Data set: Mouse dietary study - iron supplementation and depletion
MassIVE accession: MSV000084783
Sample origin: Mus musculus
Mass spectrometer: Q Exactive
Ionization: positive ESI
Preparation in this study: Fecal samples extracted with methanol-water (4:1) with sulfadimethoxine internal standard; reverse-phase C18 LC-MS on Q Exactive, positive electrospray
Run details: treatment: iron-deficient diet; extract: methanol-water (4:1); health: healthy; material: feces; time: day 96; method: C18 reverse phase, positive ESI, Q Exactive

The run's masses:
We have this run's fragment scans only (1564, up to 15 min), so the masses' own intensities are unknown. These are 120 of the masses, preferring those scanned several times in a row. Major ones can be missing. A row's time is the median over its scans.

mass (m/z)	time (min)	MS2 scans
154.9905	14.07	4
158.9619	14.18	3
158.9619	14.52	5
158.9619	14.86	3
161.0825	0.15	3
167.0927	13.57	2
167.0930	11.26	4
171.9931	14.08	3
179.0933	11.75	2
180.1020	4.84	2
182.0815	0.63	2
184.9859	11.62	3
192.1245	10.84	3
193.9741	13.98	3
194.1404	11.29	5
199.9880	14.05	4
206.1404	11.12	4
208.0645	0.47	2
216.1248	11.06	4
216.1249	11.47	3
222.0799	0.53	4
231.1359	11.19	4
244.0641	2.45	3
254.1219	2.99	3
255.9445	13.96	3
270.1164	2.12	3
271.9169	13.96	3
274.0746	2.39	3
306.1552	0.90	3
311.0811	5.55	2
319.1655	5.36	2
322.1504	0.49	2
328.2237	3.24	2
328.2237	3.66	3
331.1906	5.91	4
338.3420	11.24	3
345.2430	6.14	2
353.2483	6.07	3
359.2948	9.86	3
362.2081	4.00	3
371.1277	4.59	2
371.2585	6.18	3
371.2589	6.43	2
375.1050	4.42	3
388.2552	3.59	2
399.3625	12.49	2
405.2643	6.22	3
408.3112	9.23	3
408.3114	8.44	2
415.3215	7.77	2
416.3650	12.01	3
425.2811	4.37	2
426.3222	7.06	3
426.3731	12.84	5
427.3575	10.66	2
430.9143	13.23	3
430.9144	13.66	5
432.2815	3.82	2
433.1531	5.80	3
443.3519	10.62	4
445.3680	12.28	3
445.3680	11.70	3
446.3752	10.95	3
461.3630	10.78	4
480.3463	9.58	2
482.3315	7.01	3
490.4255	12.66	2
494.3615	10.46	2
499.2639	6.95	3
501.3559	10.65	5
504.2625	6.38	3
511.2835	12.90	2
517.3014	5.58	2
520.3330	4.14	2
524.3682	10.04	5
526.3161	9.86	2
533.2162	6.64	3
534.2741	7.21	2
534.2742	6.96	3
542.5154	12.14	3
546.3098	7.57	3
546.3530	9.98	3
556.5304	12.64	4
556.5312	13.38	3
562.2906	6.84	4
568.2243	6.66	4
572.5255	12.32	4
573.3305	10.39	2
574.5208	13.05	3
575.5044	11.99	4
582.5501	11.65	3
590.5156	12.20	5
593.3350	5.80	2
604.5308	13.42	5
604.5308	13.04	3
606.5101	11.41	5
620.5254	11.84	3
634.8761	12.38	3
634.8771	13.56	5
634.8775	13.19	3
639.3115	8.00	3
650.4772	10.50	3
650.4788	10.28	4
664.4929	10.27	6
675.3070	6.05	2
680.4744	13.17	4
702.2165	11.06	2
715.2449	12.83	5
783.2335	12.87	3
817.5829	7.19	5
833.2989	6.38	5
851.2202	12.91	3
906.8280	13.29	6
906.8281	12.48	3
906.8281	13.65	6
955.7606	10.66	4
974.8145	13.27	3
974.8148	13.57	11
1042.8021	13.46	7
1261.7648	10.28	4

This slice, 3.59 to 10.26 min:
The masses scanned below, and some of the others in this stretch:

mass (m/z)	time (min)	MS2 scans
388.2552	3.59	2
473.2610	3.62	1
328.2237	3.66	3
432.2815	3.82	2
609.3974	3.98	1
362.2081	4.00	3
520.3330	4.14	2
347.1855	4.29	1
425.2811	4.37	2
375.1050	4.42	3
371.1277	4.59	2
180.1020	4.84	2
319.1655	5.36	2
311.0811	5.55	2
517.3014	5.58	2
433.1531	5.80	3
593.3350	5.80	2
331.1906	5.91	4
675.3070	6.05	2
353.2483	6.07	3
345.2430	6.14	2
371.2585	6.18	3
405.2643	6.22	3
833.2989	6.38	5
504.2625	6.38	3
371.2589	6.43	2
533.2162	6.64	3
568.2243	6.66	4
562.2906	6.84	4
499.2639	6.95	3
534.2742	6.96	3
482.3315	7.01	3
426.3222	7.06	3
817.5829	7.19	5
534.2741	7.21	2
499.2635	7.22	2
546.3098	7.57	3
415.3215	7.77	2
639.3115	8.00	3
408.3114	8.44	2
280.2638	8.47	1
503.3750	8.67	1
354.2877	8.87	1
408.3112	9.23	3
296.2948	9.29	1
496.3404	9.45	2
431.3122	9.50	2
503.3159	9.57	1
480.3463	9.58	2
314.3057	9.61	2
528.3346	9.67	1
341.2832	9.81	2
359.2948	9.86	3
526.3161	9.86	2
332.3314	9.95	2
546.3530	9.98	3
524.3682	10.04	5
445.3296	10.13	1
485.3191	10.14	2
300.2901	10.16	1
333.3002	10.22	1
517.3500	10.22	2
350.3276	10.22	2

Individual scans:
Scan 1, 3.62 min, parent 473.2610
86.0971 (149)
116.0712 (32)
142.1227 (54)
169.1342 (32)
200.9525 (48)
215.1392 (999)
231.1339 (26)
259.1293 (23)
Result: Fragments with one fitting formula: 86.0971 C5H12N+. Formula candidates: C21H37N4O8+ 0.17.

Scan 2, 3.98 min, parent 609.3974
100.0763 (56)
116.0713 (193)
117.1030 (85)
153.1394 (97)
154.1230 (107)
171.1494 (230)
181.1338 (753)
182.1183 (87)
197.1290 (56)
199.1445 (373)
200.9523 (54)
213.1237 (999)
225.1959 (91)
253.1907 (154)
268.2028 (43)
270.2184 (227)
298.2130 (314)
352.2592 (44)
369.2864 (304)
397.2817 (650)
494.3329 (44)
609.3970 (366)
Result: Fragments with one fitting formula: 154.1230 C9H16NO+, 153.1394 C9H17N2+, 117.1030 C5H13N2O+, 116.0713 C5H10NO2+, 100.0763 C5H10NO+. Formula candidates: C30H53N6O7+ 0.12.

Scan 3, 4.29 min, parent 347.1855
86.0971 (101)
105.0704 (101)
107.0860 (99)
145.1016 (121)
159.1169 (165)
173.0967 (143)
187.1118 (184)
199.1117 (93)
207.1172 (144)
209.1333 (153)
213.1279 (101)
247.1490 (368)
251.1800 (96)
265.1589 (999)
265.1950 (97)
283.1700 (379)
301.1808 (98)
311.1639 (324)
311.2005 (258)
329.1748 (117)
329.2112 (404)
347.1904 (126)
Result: Neutral losses: H2O to 329.1748, 2 H2O to 311.1639, CH2O2 + H2O to 283.1700. Fragments with one fitting formula: 159.1169 C12H15+, 145.1016 C11H13+, 107.0860 C8H11+, 105.0704 C8H9+, 86.0971 C5H12N+.

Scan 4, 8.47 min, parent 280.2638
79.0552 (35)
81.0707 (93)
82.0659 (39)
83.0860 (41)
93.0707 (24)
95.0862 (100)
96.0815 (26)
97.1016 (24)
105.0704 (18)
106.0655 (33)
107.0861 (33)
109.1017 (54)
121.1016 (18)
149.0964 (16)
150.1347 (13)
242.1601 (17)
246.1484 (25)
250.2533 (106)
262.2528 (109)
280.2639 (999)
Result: A weak lead: SPB 18:2;O2, C18H35NO2, [M+H-H2O]+.
Peak assignments:
m/z 79.0552 C6H7+
m/z 81.0707 C6H9+
m/z 82.0659 C5H8N+
m/z 83.0860 C6H11+
m/z 93.0707 C7H9+
m/z 95.0862 C7H11+
m/z 96.0815 C6H10N+
m/z 97.1016 C7H13+
m/z 105.0704 C8H9+
m/z 106.0655 C7H8N+
m/z 107.0861 C8H11+
m/z 109.1017 C8H13+
m/z 121.1016 C9H13+
m/z 149.0964 C10H13O+
m/z 250.2533 C17H32N+ (loss of CH2O)
m/z 262.2528 C18H32N+ (loss of H2O)
m/z 280.2639 C18H34NO+ precursor

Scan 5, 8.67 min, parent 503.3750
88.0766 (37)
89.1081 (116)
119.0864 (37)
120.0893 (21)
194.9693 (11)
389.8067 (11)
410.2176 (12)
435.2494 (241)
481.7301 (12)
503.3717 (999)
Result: Fragments with one fitting formula: 119.0864 C9H11+, 89.1081 C4H13N2+, 88.0766 C4H10NO+.

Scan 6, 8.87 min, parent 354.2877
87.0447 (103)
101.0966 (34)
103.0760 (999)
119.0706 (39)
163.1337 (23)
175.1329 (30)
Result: Tentative composition C17H40NO6+. Class: Organooxygen compounds.
Peak assignments:
m/z 87.0447 C4H7O2+
m/z 103.0760 C5H11O2+
Possible structures for C17H36O6 [M+NH4]+ (probability):
CCCCOCCOCCOCOCCOCCOCCCC 0.50
not listed 0.50

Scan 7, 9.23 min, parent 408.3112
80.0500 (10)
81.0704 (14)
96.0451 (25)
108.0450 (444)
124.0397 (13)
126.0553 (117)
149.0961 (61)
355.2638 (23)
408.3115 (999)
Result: The ion is C24H42NO4+.
Peak assignments:
m/z 96.0451 C5H6NO+
m/z 108.0450 C6H6NO+
m/z 126.0553 C6H8NO2+
m/z 149.0961 C10H13O+
m/z 355.2638 C24H35O2+ (loss of 2 H2O + NH3)
m/z 408.3115 C24H42NO4+ precursor

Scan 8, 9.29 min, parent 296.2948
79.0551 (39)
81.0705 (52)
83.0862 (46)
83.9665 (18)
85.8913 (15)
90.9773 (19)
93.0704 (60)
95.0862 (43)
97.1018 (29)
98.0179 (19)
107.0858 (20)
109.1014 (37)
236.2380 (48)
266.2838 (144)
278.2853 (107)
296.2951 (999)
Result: The ion is C19H38NO+.
Peak assignments:
m/z 79.0551 C6H7+
m/z 81.0705 C6H9+
m/z 83.0862 C6H11+
m/z 93.0704 C7H9+
m/z 95.0862 C7H11+
m/z 97.1018 C7H13+
m/z 107.0858 C8H11+
m/z 109.1014 C8H13+
m/z 236.2380 C16H30N+ (loss of C3H8O)
m/z 278.2853 C19H36N+ (loss of H2O)
m/z 296.2951 C19H38NO+ precursor

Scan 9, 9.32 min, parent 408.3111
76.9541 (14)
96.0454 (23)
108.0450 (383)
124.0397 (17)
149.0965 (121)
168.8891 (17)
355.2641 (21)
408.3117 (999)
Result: The ion is C24H42NO4+.
Peak assignments:
m/z 96.0454 C5H6NO+
m/z 108.0450 C6H6NO+
m/z 124.0397 C6H6NO2+
m/z 149.0965 C10H13O+
m/z 355.2641 C24H35O2+ (loss of 2 H2O + NH3)
m/z 408.3117 C24H42NO4+ precursor

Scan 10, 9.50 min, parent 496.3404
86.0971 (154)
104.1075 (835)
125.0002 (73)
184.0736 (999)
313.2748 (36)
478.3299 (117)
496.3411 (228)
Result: lysophosphatidylcholine; LPC 16:0; C24H50NO7P; [M+H]+. Branching and the place of the chain on the backbone are not determined.
Peak assignments:
m/z 86.0971 C5H12N+
m/z 104.1075 C5H14NO+
m/z 125.0002 C2H6O4P+
m/z 184.0736 C5H15NO4P+
m/z 478.3299 C24H49NO6P+ (loss of H2O)
m/z 496.3411 C24H51NO7P+ precursor

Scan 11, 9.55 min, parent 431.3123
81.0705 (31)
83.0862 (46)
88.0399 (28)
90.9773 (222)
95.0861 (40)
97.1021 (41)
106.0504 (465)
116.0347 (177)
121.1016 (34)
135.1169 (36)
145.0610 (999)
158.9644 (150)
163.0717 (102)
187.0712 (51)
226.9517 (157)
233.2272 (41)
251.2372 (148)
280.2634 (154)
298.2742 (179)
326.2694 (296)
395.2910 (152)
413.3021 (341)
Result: Likely formula C22H42N2O6 ([M+H]+, ion C22H43N2O6+). Class: Carboxylic acids and derivatives.
Peak assignments:
m/z 83.0862 C6H11+
m/z 97.1021 C7H13+
m/z 106.0504 C3H8NO3+
m/z 116.0347 C4H6NO3+
m/z 145.0610 C5H9N2O3+
m/z 163.0717 C5H11N2O4+
m/z 187.0712 C7H11N2O4+
m/z 233.2272 C17H29+
m/z 251.2372 C17H31O+
m/z 280.2634 C18H34NO+
m/z 298.2742 C18H36NO2+
m/z 326.2694 C19H36NO3+
m/z 395.2910 C22H39N2O4+ (loss of 2 H2O)
m/z 413.3021 C22H41N2O5+ (loss of H2O)

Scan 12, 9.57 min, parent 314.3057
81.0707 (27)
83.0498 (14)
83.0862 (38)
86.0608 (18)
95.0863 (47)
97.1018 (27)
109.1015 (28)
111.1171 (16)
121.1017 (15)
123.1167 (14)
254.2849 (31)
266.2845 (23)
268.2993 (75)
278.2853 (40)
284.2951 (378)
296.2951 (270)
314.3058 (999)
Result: The ion is C19H40NO2+.
Peak assignments:
m/z 81.0707 C6H9+
m/z 83.0862 C6H11+
m/z 86.0608 C4H8NO+
m/z 95.0863 C7H11+
m/z 97.1018 C7H13+
m/z 109.1015 C8H13+
m/z 111.1171 C8H15+
m/z 254.2849 C17H36N+ (loss of C2H4O2)
m/z 266.2845 C18H36N+ (loss of CH4O2)
m/z 278.2853 C19H36N+ (loss of 2 H2O)
m/z 284.2951 C18H38NO+ (loss of CH2O)
m/z 296.2951 C19H38NO+ (loss of H2O)
m/z 314.3058 C19H40NO2+ precursor
Possible structures for C19H39NO2 [M+H]+ (probability):
2-amino-1-hydroxynonadecan-3-one, CCCCCCCCCCCCCCCCC(=O)C(N)CO 0.21
not listed 0.79

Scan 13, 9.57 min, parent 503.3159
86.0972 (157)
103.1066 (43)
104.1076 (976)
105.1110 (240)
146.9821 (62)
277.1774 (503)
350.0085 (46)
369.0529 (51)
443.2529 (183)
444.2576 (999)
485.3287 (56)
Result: Fragments with one fitting formula: 104.1076 C5H14NO+, 86.0972 C5H12N+. Formula candidates: C25H47N2O6S+ 0.08.

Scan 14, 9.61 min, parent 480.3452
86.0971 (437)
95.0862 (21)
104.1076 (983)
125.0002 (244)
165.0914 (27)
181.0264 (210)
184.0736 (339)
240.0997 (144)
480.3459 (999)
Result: The ion is C24H51NO6P+. Class: Glycerophospholipids.
Peak assignments:
m/z 86.0971 C5H12N+
m/z 104.1076 C5H14NO+
m/z 125.0002 C2H6O4P+
m/z 181.0264 C5H10O5P+
m/z 184.0736 C5H15NO4P+
m/z 240.0997 C8H19NO5P+
m/z 480.3459 C24H51NO6P+ precursor

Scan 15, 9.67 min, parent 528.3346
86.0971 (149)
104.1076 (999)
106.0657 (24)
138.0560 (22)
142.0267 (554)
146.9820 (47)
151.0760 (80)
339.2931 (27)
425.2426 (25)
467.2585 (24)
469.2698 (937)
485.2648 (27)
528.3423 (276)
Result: Fragments with one fitting formula: 104.1076 C5H14NO+, 86.0971 C5H12N+.

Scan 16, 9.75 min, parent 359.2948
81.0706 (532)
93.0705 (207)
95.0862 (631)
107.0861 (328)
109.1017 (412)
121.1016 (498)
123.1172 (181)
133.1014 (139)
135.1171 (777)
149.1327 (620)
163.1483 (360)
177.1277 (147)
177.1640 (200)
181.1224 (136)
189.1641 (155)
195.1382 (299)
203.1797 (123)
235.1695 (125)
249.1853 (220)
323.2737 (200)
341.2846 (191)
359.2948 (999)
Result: The ion is C24H39O2+. Class: Steroids and steroid derivatives.
Peak assignments:
m/z 81.0706 C6H9+
m/z 93.0705 C7H9+
m/z 95.0862 C7H11+
m/z 107.0861 C8H11+
m/z 109.1017 C8H13+
m/z 121.1016 C9H13+
m/z 123.1172 C9H15+
m/z 133.1014 C10H13+
m/z 135.1171 C10H15+
m/z 149.1327 C11H17+
m/z 163.1483 C12H19+
m/z 177.1277 C12H17O+
m/z 177.1640 C13H21+
m/z 181.1224 C11H17O2+
m/z 189.1641 C14H21+
m/z 195.1382 C12H19O2+
m/z 203.1797 C15H23+
m/z 235.1695 C15H23O2+
m/z 249.1853 C16H25O2+
m/z 323.2737 C24H35+ (loss of 2 H2O)
m/z 341.2846 C24H37O+ (loss of H2O)
m/z 359.2948 C24H39O2+ precursor

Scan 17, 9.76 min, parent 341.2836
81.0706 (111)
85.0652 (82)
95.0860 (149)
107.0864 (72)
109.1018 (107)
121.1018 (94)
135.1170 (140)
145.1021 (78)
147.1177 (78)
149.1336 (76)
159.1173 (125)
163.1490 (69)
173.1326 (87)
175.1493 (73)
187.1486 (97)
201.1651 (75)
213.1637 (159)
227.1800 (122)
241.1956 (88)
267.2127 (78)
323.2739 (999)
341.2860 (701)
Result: Tentative composition C24H37O+.
Peak assignments:
m/z 81.0706 C6H9+
m/z 85.0652 C5H9O+
m/z 95.0860 C7H11+
m/z 107.0864 C8H11+
m/z 109.1018 C8H13+
m/z 121.1018 C9H13+
m/z 135.1170 C10H15+
m/z 145.1021 C11H13+
m/z 147.1177 C11H15+
m/z 149.1336 C11H17+
m/z 159.1173 C12H15+
m/z 163.1490 C12H19+
m/z 173.1326 C13H17+
m/z 175.1493 C13H19+
m/z 187.1486 C14H19+
m/z 201.1651 C15H21+
m/z 213.1637 C16H21+
m/z 227.1800 C17H23+
m/z 241.1956 C18H25+
m/z 267.2127 C20H27+ (loss of C4H10O)
m/z 323.2739 C24H35+ (loss of H2O)
m/z 341.2860 C24H37O+ precursor

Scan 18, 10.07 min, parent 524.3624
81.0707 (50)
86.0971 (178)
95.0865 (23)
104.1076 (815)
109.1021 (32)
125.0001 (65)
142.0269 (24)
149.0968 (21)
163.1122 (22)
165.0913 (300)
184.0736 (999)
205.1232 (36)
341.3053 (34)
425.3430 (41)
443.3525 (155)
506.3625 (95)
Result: Fragments with one fitting formula: 104.1076 C5H14NO+, 86.0971 C5H12N+, 81.0707 C6H9+.

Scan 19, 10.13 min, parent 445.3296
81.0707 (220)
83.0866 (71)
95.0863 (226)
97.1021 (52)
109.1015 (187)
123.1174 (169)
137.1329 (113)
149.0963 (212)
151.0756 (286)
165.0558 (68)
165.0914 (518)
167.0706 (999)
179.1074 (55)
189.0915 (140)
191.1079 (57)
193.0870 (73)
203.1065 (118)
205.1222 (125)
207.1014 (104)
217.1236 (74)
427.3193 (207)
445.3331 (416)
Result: Tentative composition C28H45O4+. A better scan would help confirm this.
Peak assignments:
m/z 81.0707 C6H9+
m/z 83.0866 C6H11+
m/z 95.0863 C7H11+
m/z 97.1021 C7H13+
m/z 109.1015 C8H13+
m/z 123.1174 C9H15+
m/z 137.1329 C10H17+
m/z 149.0963 C10H13O+
m/z 151.0756 C9H11O2+
m/z 165.0558 C9H9O3+
m/z 165.0914 C10H13O2+
m/z 167.0706 C9H11O3+
m/z 179.1074 C11H15O2+
m/z 189.0915 C12H13O2+
m/z 191.1079 C12H15O2+
m/z 193.0870 C11H13O3+
m/z 203.1065 C13H15O2+
m/z 205.1222 C13H17O2+
m/z 207.1014 C12H15O3+
m/z 217.1236 C14H17O2+
m/z 445.3331 C28H45O4+ precursor

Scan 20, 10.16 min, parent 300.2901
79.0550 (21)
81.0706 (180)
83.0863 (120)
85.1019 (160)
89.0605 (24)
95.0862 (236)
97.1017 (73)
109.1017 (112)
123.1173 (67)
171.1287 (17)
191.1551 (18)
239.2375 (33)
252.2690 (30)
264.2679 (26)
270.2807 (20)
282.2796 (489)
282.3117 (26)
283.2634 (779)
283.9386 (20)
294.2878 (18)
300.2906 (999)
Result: Likely Palmitoylethanolamide, CCCCCCCCCCCCCCCC(=O)NCCO or a close isomer (C18H37NO2, [M+H]+). Class: Organonitrogen compounds.
Peak assignments:
m/z 81.0706 C6H9+
m/z 83.0863 C6H11+
m/z 85.1019 C6H13+
m/z 95.0862 C7H11+
m/z 97.1017 C7H13+
m/z 109.1017 C8H13+
m/z 123.1173 C9H15+
m/z 239.2375 C16H31O+ (loss of C2H7NO)
m/z 282.2796 C18H36NO+ (loss of H2O)
m/z 283.2634 C18H35O2+ (loss of NH3)
m/z 300.2906 C18H38NO2+ precursor

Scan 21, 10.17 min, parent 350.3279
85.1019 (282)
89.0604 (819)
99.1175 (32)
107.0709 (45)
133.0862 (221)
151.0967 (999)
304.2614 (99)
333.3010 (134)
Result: Tentatively 2-[2-(2-tridecoxyethoxy)ethoxy]ethanol, CCCCCCCCCCCCCOCCOCCOCCO or a related isomer (C19H40O4, [M+NH4]+). Class: Organooxygen compounds.
Peak assignments:
m/z 85.1019 C6H13+
m/z 107.0709 C4H11O3+
m/z 151.0967 C6H15O4+
m/z 333.3010 C19H41O4+ (loss of NH3)

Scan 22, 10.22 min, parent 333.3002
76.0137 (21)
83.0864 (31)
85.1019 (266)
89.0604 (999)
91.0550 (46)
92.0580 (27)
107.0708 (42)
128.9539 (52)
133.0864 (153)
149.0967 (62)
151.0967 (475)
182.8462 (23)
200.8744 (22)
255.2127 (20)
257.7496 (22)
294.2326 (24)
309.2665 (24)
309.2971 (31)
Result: Elutes with scan 21, and together they fit one molecule, C19H40O4, as [M+NH4]+ there and [M+H]+ here. Tentatively 2-[2-(2-tridecoxyethoxy)ethoxy]ethanol, CCCCCCCCCCCCCOCCOCCOCCO or a related isomer (C19H40O4, [M+H]+). Class: Organooxygen compounds.
Peak assignments:
m/z 85.1019 C6H13+
m/z 91.0550 C7H7+
m/z 107.0708 C4H11O3+
m/z 151.0967 C6H15O4+

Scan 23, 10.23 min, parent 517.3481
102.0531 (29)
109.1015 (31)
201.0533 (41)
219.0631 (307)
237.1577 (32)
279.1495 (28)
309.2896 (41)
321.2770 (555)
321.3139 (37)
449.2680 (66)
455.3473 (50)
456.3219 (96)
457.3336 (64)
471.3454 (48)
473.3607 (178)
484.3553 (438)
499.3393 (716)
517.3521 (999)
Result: Likely formula C29H50O6 ([M+Na]+, ion C29H50NaO6+).
Peak assignments:
m/z 109.1015 C8H13+
m/z 201.0533 C10H10NaO3+
m/z 219.0631 C10H12NaO4+
m/z 321.2770 C19H38NaO2+
m/z 321.3139 C20H42NaO+
m/z 456.3219 C27H45NaO4+•
m/z 457.3336 C29H45O4+
m/z 471.3454 C28H48NaO4+ (loss of CH2O2)
m/z 473.3607 C28H50NaO4+ (loss of CO2)
m/z 499.3393 C29H48NaO5+ (loss of H2O)
m/z 517.3521 C29H50NaO6+ precursor

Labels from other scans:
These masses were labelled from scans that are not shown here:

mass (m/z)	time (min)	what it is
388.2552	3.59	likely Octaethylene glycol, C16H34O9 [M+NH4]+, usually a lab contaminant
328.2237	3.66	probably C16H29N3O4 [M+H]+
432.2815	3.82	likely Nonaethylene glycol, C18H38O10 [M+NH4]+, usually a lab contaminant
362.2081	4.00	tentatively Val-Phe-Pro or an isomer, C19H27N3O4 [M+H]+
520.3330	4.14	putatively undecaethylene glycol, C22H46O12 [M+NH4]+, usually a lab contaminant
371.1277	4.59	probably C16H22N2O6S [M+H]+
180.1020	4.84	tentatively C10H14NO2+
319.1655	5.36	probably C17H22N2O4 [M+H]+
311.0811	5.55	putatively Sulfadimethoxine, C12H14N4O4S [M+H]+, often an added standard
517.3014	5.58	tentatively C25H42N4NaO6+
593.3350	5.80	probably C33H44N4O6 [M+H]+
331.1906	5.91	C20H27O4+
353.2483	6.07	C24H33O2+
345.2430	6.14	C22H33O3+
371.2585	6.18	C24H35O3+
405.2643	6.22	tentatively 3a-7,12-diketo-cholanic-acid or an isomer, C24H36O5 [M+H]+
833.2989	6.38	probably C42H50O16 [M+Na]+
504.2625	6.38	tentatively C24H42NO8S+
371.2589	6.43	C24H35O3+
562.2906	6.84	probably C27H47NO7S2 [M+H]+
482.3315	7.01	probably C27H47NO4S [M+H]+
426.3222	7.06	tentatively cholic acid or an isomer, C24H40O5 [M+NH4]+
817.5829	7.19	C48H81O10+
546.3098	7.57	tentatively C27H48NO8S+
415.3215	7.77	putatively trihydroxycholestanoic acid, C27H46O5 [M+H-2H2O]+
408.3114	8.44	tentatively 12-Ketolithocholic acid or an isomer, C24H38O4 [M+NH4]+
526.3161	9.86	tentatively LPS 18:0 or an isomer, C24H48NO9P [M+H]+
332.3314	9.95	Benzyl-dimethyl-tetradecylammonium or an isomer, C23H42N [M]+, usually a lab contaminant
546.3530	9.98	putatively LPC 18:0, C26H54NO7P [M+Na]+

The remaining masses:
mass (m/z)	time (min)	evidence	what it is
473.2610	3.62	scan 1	not assigned
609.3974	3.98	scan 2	not assigned
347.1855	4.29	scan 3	not assigned
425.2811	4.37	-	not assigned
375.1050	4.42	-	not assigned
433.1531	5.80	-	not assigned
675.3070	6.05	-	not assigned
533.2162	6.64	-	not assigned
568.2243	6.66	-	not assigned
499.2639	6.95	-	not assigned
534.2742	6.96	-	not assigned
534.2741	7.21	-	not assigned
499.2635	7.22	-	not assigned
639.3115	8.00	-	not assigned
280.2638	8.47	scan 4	tentatively SPB 18:2;O2, C18H35NO2 [M+H-H2O]+
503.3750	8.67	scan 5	not assigned
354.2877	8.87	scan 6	tentatively C17H40NO6+
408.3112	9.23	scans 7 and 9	C24H42NO4+
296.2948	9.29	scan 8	C19H38NO+
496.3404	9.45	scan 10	LPC 16:0, C24H50NO7P [M+H]+
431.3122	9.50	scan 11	probably C22H42N2O6 [M+H]+
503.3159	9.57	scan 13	not assigned
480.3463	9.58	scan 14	C24H51NO6P+
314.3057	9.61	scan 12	C19H40NO2+
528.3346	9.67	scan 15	not assigned
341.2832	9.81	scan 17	tentatively C24H37O+
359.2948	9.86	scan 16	C24H39O2+
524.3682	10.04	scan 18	not assigned
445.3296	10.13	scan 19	tentatively C28H45O4+
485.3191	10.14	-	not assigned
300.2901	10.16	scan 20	likely Palmitoylethanolamide or an isomer, C18H37NO2 [M+H]+
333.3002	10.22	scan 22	tentatively 2-[2-(2-tridecoxyethoxy)ethoxy]ethanol or an isomer, C19H40O4 [M+H]+, usually a lab contaminant
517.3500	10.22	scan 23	probably C29H50O6 [M+Na]+
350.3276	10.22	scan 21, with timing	probably [M+NH4]+ of the molecule that gives 333.3002 (tentatively 2-[2-(2-tridecoxyethoxy)ethoxy]ethanol or an isomer), usually a lab contaminant

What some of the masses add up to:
- At 10.22 min, 2 masses probably come from one molecule, tentatively 2-[2-(2-tridecoxyethoxy)ethoxy]ethanol or an isomer (C19H40O4), usually a lab contaminant: 333.3002 [M+H]+ and 350.3276 [M+NH4]+.